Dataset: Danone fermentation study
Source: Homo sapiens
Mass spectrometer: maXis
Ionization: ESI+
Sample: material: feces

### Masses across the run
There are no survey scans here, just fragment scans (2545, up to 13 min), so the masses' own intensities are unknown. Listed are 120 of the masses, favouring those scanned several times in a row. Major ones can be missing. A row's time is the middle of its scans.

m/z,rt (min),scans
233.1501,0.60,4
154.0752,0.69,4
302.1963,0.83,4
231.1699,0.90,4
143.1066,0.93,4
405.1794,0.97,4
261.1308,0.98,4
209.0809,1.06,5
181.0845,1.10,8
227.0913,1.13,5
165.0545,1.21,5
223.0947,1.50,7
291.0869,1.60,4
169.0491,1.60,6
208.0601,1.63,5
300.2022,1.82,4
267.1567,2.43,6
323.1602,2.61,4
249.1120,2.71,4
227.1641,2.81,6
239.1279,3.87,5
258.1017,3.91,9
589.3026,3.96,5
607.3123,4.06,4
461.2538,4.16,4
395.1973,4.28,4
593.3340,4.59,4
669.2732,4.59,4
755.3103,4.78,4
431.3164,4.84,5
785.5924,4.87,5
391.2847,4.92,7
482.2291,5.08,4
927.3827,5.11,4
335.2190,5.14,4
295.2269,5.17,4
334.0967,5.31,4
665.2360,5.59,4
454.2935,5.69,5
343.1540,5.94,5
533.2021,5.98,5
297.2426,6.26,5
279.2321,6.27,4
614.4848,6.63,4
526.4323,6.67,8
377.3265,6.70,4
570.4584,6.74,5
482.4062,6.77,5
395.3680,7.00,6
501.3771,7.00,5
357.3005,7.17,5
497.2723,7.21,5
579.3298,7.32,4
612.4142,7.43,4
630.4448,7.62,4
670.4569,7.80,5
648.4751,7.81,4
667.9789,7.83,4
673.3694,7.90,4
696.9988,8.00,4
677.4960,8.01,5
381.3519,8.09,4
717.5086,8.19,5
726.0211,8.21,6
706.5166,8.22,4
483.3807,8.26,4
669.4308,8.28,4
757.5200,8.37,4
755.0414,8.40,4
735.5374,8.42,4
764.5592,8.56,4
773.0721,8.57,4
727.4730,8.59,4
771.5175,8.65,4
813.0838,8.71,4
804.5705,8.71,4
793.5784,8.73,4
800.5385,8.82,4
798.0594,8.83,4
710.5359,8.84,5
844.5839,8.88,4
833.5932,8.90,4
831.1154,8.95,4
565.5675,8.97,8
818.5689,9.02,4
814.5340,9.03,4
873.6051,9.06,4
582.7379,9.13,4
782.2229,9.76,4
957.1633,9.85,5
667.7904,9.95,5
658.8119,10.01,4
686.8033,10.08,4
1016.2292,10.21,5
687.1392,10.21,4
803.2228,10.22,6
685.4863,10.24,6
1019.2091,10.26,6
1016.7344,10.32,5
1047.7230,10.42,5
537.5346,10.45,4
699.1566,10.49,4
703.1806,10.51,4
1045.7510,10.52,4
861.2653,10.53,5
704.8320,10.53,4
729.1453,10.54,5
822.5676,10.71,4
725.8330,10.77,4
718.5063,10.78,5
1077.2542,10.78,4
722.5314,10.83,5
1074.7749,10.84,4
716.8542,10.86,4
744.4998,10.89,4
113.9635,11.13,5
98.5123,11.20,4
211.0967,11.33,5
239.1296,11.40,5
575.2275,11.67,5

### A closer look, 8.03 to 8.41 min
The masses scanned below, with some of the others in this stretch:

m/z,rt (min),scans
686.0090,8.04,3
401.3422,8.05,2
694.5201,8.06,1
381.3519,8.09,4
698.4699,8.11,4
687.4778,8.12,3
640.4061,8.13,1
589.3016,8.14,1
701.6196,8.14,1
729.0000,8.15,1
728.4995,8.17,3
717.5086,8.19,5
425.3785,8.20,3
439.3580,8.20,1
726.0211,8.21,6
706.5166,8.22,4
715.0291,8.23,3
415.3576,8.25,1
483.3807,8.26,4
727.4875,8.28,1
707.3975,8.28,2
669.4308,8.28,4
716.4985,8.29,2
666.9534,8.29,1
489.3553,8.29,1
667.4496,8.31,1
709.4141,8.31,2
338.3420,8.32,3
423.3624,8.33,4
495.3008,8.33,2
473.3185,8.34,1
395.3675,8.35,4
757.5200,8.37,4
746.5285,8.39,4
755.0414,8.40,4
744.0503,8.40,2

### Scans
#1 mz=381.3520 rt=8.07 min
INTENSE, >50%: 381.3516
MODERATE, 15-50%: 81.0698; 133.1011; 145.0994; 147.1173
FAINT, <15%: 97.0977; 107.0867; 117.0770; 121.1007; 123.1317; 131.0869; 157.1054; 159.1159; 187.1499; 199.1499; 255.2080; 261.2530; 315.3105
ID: Ion formula probably C28H45+. This scan alone may not settle the call.

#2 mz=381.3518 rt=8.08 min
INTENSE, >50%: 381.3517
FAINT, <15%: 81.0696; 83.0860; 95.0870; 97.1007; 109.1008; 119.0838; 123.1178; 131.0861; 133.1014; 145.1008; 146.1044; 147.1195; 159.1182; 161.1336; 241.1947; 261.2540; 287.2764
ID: Ion formula probably C28H45+. This scan alone may not settle the call.

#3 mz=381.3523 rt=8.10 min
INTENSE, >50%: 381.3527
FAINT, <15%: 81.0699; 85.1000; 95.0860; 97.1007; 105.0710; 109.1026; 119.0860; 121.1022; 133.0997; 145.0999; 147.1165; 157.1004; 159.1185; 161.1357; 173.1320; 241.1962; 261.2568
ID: Ion formula C28H45+; adduct and structure open. This scan alone may not settle the call.

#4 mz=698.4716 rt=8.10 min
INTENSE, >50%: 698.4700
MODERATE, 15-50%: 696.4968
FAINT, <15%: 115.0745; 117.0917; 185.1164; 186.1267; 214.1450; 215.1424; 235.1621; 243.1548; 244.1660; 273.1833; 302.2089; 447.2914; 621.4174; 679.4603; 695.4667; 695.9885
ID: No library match. Formula: undetermined.

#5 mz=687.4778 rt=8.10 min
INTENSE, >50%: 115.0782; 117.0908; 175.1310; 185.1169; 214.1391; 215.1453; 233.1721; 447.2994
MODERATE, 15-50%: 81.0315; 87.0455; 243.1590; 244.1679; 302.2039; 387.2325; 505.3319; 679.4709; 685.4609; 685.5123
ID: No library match. Formula: undetermined. Fragments with one fitting formula: 117.0908 C6H13O2+.

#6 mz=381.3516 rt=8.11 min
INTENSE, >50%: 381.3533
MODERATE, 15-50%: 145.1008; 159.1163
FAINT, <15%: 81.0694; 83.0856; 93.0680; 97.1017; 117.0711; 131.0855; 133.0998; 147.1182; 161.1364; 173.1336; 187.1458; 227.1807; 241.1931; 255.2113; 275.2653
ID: Ion formula probably C28H45+. Estimated probability 0.67.
Peak assignments:
381.3533 C28H45+ (precursor)
255.2113 C19H27+
159.1163 C12H15+
145.1008 C11H13+
131.0855 C10H11+
97.1017 C7H13+
83.0856 C6H11+
81.0694 C6H9+

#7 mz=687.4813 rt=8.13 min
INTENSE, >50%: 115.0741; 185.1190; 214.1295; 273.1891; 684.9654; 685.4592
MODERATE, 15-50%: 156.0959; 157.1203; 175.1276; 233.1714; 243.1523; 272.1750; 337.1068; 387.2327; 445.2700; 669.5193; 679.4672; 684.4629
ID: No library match. Formula: undetermined.

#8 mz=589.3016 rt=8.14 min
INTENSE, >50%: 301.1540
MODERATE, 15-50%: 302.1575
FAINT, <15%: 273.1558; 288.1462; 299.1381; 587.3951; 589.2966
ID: C33H41N4O6+; most likely C33H40N4O6 as [M+H]+. No structure assigned. Estimated probability 0.76.
Peak assignments:
589.2966 C33H41N4O6+ (precursor)
301.1540 C17H21N2O3+
299.1381 C17H19N2O3+
273.1558 C11H21N4O4+
Structure candidates for C33H40N4O6 [M+H]+, most likely first:
25% CCC1=C(C)C(=Cc2[nH]c(Cc3[nH]c(C=C4NC(=O)C(CC)=C4C)c(C)c3CCC(=O)O)c(CCC(=O)O)c2C)NC1=O
20% CCC1=C(C)C(=Cc2[nH]c(Cc3[nH]c(C=C4NC(=O)C(C)=C4CC)c(C)c3CCC(=O)O)c(CCC(=O)O)c2C)NC1=O
6% CCC1=C(C)C(=O)N=C1Cc1[nH]c(Cc2[nH]c(CC3=NC(=O)C(C)=C3CC)c(C)c2CCC(=O)O)c(CCC(=O)O)c1C
4% CCC1=C(C)C(=O)NC1=Cc1[nH]c(Cc2[nH]c(CC3=NC(=O)C(C)=C3CC)c(CCC(=O)O)c2C)c(C)c1CCC(=O)O
45% not listed

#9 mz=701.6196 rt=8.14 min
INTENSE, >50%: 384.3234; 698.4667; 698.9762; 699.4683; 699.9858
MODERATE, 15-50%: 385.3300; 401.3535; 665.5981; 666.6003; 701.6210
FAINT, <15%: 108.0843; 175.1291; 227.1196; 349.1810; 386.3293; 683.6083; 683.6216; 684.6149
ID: Ion formula probably C44H81N2O4+. This scan alone may not settle the call. Much of the strong signal is not assigned to this ion.

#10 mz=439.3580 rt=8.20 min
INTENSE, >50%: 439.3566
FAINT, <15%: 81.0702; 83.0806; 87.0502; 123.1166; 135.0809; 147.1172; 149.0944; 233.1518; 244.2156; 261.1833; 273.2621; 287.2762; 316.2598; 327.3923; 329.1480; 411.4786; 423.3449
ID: Ion formula C30H47O2+; adduct and structure open. This scan alone may not settle the call.

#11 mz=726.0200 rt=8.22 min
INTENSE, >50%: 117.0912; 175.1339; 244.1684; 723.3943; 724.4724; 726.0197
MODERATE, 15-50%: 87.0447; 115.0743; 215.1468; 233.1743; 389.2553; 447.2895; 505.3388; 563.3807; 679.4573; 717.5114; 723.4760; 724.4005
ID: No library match. Formula: undetermined. Fragments with one fitting formula: 117.0912 C6H13O2+.

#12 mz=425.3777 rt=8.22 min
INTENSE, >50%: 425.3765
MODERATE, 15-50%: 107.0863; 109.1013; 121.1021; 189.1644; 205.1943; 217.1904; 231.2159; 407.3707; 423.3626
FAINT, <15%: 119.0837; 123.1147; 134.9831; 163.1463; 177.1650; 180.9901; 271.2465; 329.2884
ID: Ion formula C30H49O+; adduct and structure open.

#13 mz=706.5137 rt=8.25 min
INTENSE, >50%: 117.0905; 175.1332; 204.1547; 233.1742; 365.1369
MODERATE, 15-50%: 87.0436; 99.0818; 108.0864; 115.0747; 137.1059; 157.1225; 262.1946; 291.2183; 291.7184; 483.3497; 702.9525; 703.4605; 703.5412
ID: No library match. Formula: undetermined. Fragments with one fitting formula: 157.1225 C9H17O2+, 87.0436 C4H7O2+.

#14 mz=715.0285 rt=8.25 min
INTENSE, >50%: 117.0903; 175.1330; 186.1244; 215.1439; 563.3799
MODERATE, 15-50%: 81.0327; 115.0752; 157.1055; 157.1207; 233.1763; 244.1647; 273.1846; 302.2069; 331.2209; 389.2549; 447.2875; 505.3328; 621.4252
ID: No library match. Formula: undetermined. Fragments with one fitting formula: 115.0752 C6H11O2+.

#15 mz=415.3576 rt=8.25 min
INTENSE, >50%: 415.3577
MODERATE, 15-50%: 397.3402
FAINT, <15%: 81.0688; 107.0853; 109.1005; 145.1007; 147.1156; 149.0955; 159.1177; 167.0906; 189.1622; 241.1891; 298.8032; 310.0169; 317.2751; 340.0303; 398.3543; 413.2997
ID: Ion formula probably C28H47O2+. This scan alone may not settle the call.

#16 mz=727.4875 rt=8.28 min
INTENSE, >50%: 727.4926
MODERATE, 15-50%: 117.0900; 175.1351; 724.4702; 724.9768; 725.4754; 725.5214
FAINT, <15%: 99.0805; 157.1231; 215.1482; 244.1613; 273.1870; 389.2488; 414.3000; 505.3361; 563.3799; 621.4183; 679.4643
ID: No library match. Formula: undetermined. Fragments with one fitting formula: 99.0805 C6H11O+.

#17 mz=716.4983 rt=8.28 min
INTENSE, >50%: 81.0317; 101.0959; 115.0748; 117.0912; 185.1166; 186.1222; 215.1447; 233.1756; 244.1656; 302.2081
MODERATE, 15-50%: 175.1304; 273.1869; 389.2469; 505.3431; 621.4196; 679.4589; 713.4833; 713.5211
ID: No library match. Formula: undetermined. Fragments with one fitting formula: 117.0912 C6H13O2+, 101.0959 C6H13O+.

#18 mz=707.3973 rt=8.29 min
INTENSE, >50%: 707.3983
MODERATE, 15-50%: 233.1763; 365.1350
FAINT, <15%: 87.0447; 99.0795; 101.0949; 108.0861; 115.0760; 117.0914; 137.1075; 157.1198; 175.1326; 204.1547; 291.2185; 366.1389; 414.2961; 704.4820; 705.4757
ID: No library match. Formula: undetermined. Fragments with one fitting formula: 137.1075 C8H13N2+, 117.0914 C6H13O2+.

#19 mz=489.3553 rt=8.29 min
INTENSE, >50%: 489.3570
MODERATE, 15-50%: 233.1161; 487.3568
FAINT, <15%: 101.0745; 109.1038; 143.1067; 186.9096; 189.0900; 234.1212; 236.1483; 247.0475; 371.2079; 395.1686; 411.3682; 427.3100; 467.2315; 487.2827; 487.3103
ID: Ion formula C28H50NaO5+; adduct and structure open. This scan alone may not settle the call.

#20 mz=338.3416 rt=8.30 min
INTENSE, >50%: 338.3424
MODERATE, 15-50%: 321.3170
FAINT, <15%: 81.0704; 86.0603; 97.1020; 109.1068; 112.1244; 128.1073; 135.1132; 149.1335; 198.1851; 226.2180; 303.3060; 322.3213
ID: C22H44NO+; most likely C22H43NO as [M+H]+. No structure assigned.

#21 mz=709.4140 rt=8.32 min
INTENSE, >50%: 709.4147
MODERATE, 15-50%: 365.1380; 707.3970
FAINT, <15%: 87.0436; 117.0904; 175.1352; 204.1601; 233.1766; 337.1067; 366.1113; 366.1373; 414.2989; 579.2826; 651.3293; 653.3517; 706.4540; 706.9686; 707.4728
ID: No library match. Formula: undetermined. Losses from the precursor: C4H8 to 653.3517. Fragments with one fitting formula: 87.0436 C4H7O2+.

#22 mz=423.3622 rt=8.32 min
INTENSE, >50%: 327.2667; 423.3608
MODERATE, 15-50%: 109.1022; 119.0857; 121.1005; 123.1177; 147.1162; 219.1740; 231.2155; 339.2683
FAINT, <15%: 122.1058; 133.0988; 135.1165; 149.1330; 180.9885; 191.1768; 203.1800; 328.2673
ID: C30H47O+; most likely C30H46O as [M+H]+. No structure assigned.

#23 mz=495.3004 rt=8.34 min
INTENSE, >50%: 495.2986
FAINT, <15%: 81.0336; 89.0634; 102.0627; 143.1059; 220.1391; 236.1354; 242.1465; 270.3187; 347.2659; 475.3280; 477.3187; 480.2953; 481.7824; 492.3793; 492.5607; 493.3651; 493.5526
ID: Ion formula C29H45NaO3P+; adduct and structure open. This ion alone may not settle the call.

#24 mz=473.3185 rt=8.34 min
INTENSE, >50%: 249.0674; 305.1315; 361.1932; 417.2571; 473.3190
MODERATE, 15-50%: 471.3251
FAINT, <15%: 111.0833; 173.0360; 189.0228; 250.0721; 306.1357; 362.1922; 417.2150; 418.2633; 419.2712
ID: C29H46O3P+; most likely C29H45O3P as [M+H]+. No structure assigned.

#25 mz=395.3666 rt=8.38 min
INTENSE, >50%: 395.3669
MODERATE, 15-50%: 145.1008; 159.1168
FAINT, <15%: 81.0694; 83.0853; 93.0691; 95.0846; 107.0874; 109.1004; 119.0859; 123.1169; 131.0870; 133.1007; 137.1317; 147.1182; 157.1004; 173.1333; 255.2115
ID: Ion formula probably C29H47+. Estimated probability 0.88. Class: Steroids and steroid derivatives.
Peak assignments:
395.3669 C29H47+ (precursor)
255.2115 C19H27+
173.1333 C13H17+
159.1168 C12H15+
157.1004 C12H13+
145.1008 C11H13+
137.1317 C10H17+
133.1007 C10H13+
123.1169 C9H15+
119.0859 C9H11+
109.1004 C8H13+
95.0846 C7H11+
93.0691 C7H9+
83.0853 C6H11+
81.0694 C6H9+
Structure candidates, most likely first:
19% Ikshusterol, CCC(CCC(C)C1CCC2C3C(O)C=C4CC(O)CCC4(C)C3CCC12C)C(C)C as [M+H-2H2O]+
4% Stigmast-4-ene-3,6-diol, CCC(CCC(C)C1CCC2C3CC(O)C4=CC(O)CCC4(C)C3CCC12C)C(C)C as [M+H-2H2O]+
4% CCC(CCC(C)C1CCC2C3C=CC4=CC=CCC4(C)C3CCC12C)C(C)C as [M+H]+
73% not listed

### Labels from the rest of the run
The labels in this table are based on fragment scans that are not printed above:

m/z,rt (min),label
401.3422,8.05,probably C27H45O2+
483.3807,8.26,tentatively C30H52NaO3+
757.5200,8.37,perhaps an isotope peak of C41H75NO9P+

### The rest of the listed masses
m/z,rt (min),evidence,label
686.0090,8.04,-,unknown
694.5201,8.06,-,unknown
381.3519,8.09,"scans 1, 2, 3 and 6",tentatively C28H45+
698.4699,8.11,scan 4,unknown
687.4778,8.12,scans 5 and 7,unknown
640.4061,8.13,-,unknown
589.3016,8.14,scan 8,probably C33H40N4O6 [M+H]+
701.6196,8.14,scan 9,tentatively C44H81N2O4+ (the spectrum may be mixed)
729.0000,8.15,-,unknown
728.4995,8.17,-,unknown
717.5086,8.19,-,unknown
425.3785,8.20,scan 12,probably C30H49O+
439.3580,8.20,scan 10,probably C30H47O2+
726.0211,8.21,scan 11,unknown
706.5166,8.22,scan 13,unknown
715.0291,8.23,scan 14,unknown
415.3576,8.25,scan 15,tentatively C28H47O2+
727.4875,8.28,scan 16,unknown
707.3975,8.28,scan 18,unknown
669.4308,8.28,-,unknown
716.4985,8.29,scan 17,unknown
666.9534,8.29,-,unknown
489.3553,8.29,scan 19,probably C28H50NaO5+
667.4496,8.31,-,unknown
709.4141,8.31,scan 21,unknown
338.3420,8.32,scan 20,probably C22H43NO [M+H]+
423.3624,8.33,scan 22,probably C30H46O [M+H]+
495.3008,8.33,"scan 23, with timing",probably [M+Na]+ of the molecule that gives 473.3185 (C29H45O3P)
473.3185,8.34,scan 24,probably C29H45O3P [M+H]+
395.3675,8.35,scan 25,tentatively C29H47+
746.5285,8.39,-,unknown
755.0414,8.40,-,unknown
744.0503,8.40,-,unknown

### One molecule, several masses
- At 8.34 min, 2 masses probably come from one molecule, C29H45O3P: 473.3185 [M+H]+ and 495.3008 [M+Na]+.